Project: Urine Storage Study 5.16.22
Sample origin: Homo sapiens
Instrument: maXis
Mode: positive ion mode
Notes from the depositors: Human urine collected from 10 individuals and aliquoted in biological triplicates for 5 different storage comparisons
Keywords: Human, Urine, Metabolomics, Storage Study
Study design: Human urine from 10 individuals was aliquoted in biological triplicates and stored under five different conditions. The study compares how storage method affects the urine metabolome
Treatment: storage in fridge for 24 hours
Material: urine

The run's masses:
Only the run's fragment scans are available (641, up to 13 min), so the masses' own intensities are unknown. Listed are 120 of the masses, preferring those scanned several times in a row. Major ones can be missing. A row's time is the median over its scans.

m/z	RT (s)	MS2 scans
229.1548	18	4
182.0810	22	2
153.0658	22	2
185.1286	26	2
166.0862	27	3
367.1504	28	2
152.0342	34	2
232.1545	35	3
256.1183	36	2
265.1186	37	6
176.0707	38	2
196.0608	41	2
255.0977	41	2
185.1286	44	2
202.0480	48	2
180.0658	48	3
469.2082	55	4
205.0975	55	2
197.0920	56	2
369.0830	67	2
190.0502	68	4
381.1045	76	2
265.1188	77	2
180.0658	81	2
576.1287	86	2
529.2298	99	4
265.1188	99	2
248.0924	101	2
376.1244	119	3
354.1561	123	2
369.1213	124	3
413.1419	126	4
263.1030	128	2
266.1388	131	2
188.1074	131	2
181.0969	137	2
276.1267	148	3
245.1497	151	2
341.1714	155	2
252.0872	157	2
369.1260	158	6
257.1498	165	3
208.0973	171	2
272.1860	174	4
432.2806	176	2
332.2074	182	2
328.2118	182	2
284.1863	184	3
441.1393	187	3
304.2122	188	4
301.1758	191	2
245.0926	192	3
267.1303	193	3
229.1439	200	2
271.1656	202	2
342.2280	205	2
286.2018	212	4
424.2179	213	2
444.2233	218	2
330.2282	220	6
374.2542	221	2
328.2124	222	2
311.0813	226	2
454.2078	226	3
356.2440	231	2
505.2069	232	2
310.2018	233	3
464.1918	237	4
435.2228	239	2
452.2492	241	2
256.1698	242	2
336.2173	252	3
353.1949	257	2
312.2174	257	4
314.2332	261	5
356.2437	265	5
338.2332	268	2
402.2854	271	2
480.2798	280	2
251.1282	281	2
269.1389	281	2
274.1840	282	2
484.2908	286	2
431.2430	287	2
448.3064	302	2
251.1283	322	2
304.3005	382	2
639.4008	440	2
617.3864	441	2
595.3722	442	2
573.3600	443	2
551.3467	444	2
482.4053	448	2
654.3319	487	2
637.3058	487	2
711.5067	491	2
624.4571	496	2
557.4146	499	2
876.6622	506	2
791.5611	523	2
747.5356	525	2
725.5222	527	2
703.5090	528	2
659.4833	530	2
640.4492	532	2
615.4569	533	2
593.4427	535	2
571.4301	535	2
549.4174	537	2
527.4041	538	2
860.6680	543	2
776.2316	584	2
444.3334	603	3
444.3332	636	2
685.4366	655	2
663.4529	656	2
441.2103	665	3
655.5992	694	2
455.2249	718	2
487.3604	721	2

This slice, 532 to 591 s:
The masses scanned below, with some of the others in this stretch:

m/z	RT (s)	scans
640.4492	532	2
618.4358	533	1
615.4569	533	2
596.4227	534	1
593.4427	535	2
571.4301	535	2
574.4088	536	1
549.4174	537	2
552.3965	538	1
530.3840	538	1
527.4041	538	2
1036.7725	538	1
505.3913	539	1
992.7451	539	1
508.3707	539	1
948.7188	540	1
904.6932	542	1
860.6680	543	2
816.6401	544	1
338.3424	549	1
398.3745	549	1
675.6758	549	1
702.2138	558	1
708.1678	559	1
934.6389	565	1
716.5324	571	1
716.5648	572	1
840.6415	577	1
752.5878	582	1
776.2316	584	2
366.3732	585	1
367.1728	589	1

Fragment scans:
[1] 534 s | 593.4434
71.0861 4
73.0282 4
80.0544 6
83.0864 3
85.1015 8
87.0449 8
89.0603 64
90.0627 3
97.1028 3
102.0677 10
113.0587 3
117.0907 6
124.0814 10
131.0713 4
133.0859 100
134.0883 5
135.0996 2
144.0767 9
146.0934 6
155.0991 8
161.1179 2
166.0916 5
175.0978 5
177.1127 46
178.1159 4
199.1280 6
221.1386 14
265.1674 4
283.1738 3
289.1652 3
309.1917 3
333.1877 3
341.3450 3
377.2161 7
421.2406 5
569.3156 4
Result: Low-mass fragments fit 144.0767 C5H10N3O2+, 133.0859 C6H13O3+, 89.0603 C4H9O2+, 85.1015 C6H13+.

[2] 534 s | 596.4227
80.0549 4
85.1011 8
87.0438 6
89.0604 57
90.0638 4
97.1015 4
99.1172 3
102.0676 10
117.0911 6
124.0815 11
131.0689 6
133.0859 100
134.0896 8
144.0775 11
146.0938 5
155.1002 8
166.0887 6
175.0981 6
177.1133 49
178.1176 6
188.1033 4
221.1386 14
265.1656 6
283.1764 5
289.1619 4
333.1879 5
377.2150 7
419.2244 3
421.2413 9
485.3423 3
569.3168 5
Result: Low-mass fragments fit 133.0859 C6H13O3+, 117.0911 C6H13O2+, 89.0604 C4H9O2+, 87.0438 C4H7O2+, 85.1011 C6H13+.

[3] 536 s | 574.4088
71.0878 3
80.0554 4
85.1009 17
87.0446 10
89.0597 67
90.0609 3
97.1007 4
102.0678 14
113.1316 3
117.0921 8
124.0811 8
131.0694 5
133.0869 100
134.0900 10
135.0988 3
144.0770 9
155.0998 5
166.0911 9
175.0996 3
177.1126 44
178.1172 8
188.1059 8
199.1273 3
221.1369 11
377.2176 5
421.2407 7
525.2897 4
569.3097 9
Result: Low-mass fragments fit 144.0770 C5H10N3O2+, 89.0597 C4H9O2+, 87.0446 C4H7O2+, 85.1009 C6H13+.

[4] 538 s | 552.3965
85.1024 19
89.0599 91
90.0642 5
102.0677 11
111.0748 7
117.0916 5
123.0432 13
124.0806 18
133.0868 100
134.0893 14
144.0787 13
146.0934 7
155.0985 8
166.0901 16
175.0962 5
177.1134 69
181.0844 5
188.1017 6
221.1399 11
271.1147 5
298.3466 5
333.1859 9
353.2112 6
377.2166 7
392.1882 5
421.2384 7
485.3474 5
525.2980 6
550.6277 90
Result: Low-mass fragments fit 117.0916 C6H13O2+, 89.0599 C4H9O2+.

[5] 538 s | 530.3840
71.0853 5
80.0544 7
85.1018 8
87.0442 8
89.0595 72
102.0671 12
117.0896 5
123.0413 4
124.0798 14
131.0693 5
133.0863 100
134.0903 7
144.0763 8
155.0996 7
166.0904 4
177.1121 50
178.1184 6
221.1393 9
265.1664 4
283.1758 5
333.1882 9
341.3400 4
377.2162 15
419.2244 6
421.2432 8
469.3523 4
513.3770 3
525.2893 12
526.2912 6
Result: Low-mass fragments fit 144.0763 C5H10N3O2+, 133.0863 C6H13O3+, 89.0595 C4H9O2+, 87.0442 C4H7O2+, 85.1018 C6H13+, 71.0853 C5H11+.

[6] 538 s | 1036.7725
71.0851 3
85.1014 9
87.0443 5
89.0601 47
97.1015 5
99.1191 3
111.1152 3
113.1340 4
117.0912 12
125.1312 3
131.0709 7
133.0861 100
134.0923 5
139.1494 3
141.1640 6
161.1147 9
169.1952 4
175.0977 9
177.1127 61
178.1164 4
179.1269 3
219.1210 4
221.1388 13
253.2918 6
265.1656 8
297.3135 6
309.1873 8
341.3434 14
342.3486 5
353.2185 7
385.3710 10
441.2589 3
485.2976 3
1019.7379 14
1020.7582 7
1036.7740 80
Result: Low-mass fragments fit 141.1640 C10H21+, 133.0861 C6H13O3+, 131.0709 C6H11O3+, 117.0912 C6H13O2+, 97.1015 C7H13+, 89.0601 C4H9O2+, 87.0443 C4H7O2+, 85.1014 C6H13+.

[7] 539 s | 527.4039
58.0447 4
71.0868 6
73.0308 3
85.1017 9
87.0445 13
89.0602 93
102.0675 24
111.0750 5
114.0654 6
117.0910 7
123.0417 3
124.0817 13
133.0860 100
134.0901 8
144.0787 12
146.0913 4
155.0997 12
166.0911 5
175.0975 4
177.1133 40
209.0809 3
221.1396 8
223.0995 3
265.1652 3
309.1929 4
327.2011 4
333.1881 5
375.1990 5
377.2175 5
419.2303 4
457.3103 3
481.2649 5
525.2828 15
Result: Low-mass fragments fit 133.0860 C6H13O3+, 117.0910 C6H13O2+, 89.0602 C4H9O2+, 87.0445 C4H7O2+, 85.1017 C6H13+.

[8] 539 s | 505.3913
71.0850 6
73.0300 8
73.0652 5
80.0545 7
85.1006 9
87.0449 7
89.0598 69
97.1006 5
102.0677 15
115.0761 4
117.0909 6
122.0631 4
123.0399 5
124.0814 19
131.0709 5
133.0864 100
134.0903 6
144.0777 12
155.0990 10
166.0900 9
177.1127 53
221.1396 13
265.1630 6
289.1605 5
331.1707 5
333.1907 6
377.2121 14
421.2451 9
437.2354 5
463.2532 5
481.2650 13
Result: Low-mass fragments fit 133.0864 C6H13O3+, 117.0909 C6H13O2+, 97.1006 C7H13+, 89.0598 C4H9O2+, 85.1006 C6H13+, 73.0652 C4H9O+, 71.0850 C5H11+.

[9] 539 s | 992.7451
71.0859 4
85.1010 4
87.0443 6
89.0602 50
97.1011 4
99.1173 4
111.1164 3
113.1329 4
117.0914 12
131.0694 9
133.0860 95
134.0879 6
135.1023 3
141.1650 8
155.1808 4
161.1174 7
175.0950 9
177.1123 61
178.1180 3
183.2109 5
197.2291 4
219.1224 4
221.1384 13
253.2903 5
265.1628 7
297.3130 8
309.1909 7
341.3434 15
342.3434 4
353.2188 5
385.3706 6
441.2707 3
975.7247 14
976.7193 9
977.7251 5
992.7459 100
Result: Ion C50H106NO17+, likely [M+NH4]+ of C50H102O17; structure open. (p = 0.86).
Assigned peaks:
  992.7459 = C50H106NO17+ precursor
  976.7193 = C49H102NO17+
  309.1909 = C14H29O7+
  221.1384 = C10H21O5+
  219.1224 = C10H19O5+
  183.2109 = C13H27+
  177.1123 = C8H17O4+
  161.1174 = C8H17O3+
  133.0860 = C6H13O3+
  131.0694 = C6H11O3+
  117.0914 = C6H13O2+
  89.0602 = C4H9O2+
  87.0443 = C4H7O2+
  71.0859 = C5H11+
Ranked candidates for C50H102O17 [M+NH4]+:
  CCCCCCCCCCCCCCCCCCOCCOCCOCCOCCOCCOCCOCCOCCOCCOCCOCCOCCOCCOCCOCCOCCO, p=26%
  CC(C)CCCCCCCCCCCCCCCOCCOCCOCCOCCOCCOCCOCCOCCOCCOCCOCCOCCOCCOCCOCCOCCO, p=3%
  none of these, p=71%

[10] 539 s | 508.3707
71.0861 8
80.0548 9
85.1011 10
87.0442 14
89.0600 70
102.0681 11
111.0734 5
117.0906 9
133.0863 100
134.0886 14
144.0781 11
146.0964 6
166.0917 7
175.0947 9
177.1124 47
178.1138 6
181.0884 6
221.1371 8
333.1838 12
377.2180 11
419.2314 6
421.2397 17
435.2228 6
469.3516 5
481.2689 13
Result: Low-mass fragments fit 146.0964 C10H12N+, 133.0863 C6H13O3+, 89.0600 C4H9O2+, 87.0442 C4H7O2+, 85.1011 C6H13+, 71.0861 C5H11+.

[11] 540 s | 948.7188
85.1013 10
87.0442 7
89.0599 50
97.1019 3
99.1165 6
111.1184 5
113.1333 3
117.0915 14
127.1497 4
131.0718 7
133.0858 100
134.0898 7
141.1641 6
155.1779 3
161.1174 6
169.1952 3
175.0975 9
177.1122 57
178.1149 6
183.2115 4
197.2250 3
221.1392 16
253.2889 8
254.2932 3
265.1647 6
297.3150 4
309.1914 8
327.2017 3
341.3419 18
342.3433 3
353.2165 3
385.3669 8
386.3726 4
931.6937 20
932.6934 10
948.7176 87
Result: Best ion formula, uncertain: C48H102NO16+. (p = 0.67).
Assigned peaks:
  948.7176 = C48H102NO16+ precursor
  931.6937 = C48H99O16+
  385.3669 = C24H49O3+
  341.3419 = C22H45O2+
  309.1914 = C14H29O7+
  297.3150 = C20H41O+
  265.1647 = C12H25O6+
  253.2889 = C18H37+
  221.1392 = C10H21O5+
  183.2115 = C13H27+
  177.1122 = C8H17O4+
  175.0975 = C8H15O4+
  161.1174 = C8H17O3+
  141.1641 = C10H21+
  133.0858 = C6H13O3+
  117.0915 = C6H13O2+
  99.1165 = C7H15+
  89.0599 = C4H9O2+
  87.0442 = C4H7O2+
  85.1013 = C6H13+
Ranked candidates for C48H98O16 [M+NH4]+:
  CCCCCCCCCCCCCCCCCCOCCOCCOCCOCCOCCOCCOCCOCCOCCOCCOCCOCCOCCOCCOCCO, p=26%
  none of these, p=74%

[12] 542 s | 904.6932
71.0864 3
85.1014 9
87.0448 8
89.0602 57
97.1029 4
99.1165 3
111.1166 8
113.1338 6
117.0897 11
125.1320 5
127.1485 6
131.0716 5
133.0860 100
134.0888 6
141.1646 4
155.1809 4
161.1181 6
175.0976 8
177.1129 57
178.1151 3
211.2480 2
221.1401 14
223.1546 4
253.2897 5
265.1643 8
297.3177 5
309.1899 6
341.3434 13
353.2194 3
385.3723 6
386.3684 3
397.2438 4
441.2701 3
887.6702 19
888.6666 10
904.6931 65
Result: [M+NH4]+ of C46H94O15; a weak lead is CCCCCCCCCCCCCCCCCCOCCOCCOCCOCCOCCOCCOCCOCCOCCOCCOCCOCCOCCOCCO or something close to it. (p = 0.51).
Assigned peaks:
  904.6931 = C46H98NO15+ precursor
  887.6702 = C46H95O15+
  397.2438 = C18H37O9+
  309.1899 = C14H29O7+
  265.1643 = C12H25O6+
  253.2897 = C18H37+
  177.1129 = C8H17O4+
  175.0976 = C8H15O4+
  161.1181 = C8H17O3+
  133.0860 = C6H13O3+
  127.1485 = C9H19+
  125.1320 = C9H17+
  111.1166 = C8H15+
  89.0602 = C4H9O2+
  87.0448 = C4H7O2+
  85.1014 = C6H13+
Ranked candidates for C46H94O15 [M+NH4]+:
  CCCCCCCCCCCCCCCCCCOCCOCCOCCOCCOCCOCCOCCOCCOCCOCCOCCOCCOCCOCCO, p=35%
  none of these, p=65%

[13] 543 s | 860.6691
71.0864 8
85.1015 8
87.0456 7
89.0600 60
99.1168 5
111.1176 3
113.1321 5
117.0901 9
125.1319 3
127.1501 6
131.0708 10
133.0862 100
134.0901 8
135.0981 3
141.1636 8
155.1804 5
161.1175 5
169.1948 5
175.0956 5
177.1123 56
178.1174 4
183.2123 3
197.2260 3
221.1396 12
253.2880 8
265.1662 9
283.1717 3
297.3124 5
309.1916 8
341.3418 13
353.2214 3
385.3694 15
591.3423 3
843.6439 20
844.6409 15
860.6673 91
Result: Ion C44H94NO14+, likely [M+NH4]+ of C44H90O14; structure open. (p = 0.73).
Assigned peaks:
  860.6673 = C44H94NO14+ precursor
  843.6439 = C44H91O14+
  385.3694 = C24H49O3+
  341.3418 = C22H45O2+
  309.1916 = C14H29O7+
  177.1123 = C8H17O4+
  169.1948 = C12H25+
  161.1175 = C8H17O3+
  155.1804 = C11H23+
  141.1636 = C10H21+
  133.0862 = C6H13O3+
  131.0708 = C6H11O3+
  113.1321 = C8H17+
  99.1168 = C7H15+
  89.0600 = C4H9O2+
  85.1015 = C6H13+
  71.0864 = C5H11+
Ranked candidates for C44H90O14 [M+NH4]+:
  CCCCCCCCCCCCCCCCCCOCCOCCOCCOCCOCCOCCOCCOCCOCCOCCOCCOCCOCCO, p=33%
  none of these, p=67%

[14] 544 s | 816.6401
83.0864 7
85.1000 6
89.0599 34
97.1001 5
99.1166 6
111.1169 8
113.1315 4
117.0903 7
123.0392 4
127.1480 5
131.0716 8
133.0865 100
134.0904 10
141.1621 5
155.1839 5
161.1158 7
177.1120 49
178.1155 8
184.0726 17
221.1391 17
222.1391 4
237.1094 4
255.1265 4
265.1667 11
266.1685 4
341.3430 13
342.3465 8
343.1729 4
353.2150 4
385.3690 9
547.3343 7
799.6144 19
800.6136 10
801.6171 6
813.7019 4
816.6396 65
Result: [M+NH4]+ of C42H86O13; a weak lead is CCCCCCCCCCCCCCCCCCOCCOCCOCCOCCOCCOCCOCCOCCOCCOCCOCCOCCO or something close to it. (p = 0.51).
Assigned peaks:
  816.6396 = C42H90NO13+ precursor
  799.6144 = C42H87O13+
  547.3343 = C24H51O13+
  385.3690 = C24H49O3+
  341.3430 = C22H45O2+
  265.1667 = C15H23NO3+•
  221.1391 = C10H21O5+
  177.1120 = C8H17O4+
  133.0865 = C6H13O3+
  127.1480 = C9H19+
  117.0903 = C6H13O2+
  111.1169 = C8H15+
  99.1166 = C7H15+
  89.0599 = C4H9O2+
  83.0864 = C6H11+
Ranked candidates for C42H86O13 [M+NH4]+:
  CCCCCCCCCCCCCCCCCCOCCOCCOCCOCCOCCOCCOCCOCCOCCOCCOCCOCCO, p=40%
  CC(CCC(COCCOCCOCCOCCOCCOCCOCCOCCOCCOCCOCCOCCO)C(C)CC(C)(C)C)CC(C)(C)C, p=3%
  none of these, p=57%

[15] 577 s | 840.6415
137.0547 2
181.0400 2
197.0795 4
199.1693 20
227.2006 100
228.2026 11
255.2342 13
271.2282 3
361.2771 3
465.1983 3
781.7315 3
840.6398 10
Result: [M+NH4]+ of C44H86O13; a weak lead is CCCCCCCCCCCC(=O)OCCOCCOCCOCCOCCOCCOCCOCCOCCOCCOC(=O)CCCCCCCCCCC or something close to it. (p = 0.51).
Assigned peaks:
  840.6398 = C44H90NO13+ precursor
  227.2006 = C14H27O2+
  199.1693 = C12H23O2+
Ranked candidates for C44H86O13 [M+NH4]+:
  CCCCCCCCCCCC(=O)OCCOCCOCCOCCOCCOCCOCCOCCOCCOCCOC(=O)CCCCCCCCCCC, p=39%
  CCCCCCCCCCCCCC(=O)OCCOCCOCCOCCOCCOCCOCCOCCOCCOCCOC(=O)CCCCCCCCC (in silico), p=7%
  none of these, p=54%

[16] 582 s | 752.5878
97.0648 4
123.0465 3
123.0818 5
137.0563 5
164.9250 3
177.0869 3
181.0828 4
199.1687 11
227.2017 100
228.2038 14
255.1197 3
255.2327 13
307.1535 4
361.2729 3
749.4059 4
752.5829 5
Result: [M+NH4]+ of C40H78O11; a weak lead is CCCCCCCCCCCC(=O)OCCOCCOCCOCCOCCOCCOCCOCCOC(=O)CCCCCCCCCCC or something close to it. (p = 0.65).
Assigned peaks:
  752.5829 = C40H82NO11+ precursor
  255.2327 = C16H31O2+
  227.2017 = C14H27O2+
  199.1687 = C12H23O2+

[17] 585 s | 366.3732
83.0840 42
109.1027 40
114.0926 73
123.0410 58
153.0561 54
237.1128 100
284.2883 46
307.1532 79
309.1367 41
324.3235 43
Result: Ion formula C24H48NO+; adduct and structure open. A better scan would help confirm this. Much of the strong signal is not assigned to this ion.

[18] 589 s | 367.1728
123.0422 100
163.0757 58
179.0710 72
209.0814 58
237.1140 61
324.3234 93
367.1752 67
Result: Best ion formula, uncertain: C17H28NaO7+. This spectrum alone may not be enough to confirm it. (p = 0.60).
Assigned peaks:
  367.1752 = C17H28NaO7+ precursor
  209.0814 = C11H13O4+
  179.0710 = C10H11O3+
  163.0757 = C10H11O2+
  123.0422 = C5H8NaO2+

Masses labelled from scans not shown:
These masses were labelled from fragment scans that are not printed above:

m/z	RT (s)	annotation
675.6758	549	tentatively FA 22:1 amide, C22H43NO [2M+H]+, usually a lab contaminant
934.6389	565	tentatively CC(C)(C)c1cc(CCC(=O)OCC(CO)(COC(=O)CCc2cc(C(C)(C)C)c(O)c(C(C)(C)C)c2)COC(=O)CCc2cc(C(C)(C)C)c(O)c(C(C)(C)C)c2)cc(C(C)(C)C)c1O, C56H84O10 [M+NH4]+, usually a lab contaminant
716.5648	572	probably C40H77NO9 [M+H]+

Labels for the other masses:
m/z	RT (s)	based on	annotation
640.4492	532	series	probably an ethoxylated polymer, one of a series with steps of C2H4O
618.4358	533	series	probably an ethoxylated polymer, one of a series with steps of C2H4O
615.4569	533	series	probably an ethoxylated polymer, one of a series with steps of C2H4O
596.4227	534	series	probably an ethoxylated polymer, one of a series with steps of C2H4O
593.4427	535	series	probably an ethoxylated polymer, one of a series with steps of C2H4O
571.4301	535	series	probably an ethoxylated polymer, one of a series with steps of C2H4O
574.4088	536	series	probably an ethoxylated polymer, one of a series with steps of C2H4O
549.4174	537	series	probably an ethoxylated polymer, one of a series with steps of C2H4O
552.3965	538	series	probably an ethoxylated polymer, one of a series with steps of C2H4O
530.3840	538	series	probably an ethoxylated polymer, one of a series with steps of C2H4O
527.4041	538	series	probably an ethoxylated polymer, one of a series with steps of C2H4O
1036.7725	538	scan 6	unknown
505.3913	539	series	probably an ethoxylated polymer, one of a series with steps of C2H4O
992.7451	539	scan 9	probably C50H102O17 [M+NH4]+
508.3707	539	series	probably an ethoxylated polymer, one of a series with steps of C2H4O
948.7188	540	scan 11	tentatively C48H102NO16+
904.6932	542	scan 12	tentatively CCCCCCCCCCCCCCCCCCOCCOCCOCCOCCOCCOCCOCCOCCOCCOCCOCCOCCOCCOCCO or an isomer, C46H94O15 [M+NH4]+, usually a lab contaminant
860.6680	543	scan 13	probably C44H90O14 [M+NH4]+
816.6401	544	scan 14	tentatively CCCCCCCCCCCCCCCCCCOCCOCCOCCOCCOCCOCCOCCOCCOCCOCCOCCOCCO or an isomer, C42H86O13 [M+NH4]+, usually a lab contaminant
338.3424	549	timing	probably [M+H]+ of the molecule that gives 675.6758 (tentatively FA 22:1 amide), usually a lab contaminant
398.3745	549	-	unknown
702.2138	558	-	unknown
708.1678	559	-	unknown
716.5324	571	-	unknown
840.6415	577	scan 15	tentatively CCCCCCCCCCCC(=O)OCCOCCOCCOCCOCCOCCOCCOCCOCCOCCOC(=O)CCCCCCCCCCC or an isomer, C44H86O13 [M+NH4]+, usually a lab contaminant
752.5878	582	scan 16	tentatively CCCCCCCCCCCC(=O)OCCOCCOCCOCCOCCOCCOCCOCCOC(=O)CCCCCCCCCCC or an isomer, C40H78O11 [M+NH4]+, usually a lab contaminant
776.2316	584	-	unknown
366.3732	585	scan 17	probably C24H48NO+ (the spectrum may be mixed)
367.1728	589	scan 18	tentatively C17H28NaO7+

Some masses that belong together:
- At 549 s, 2 masses probably come from one molecule, tentatively FA 22:1 amide (C22H43NO), usually a lab contaminant: 675.6758 [2M+H]+ and 338.3424 [M+H]+.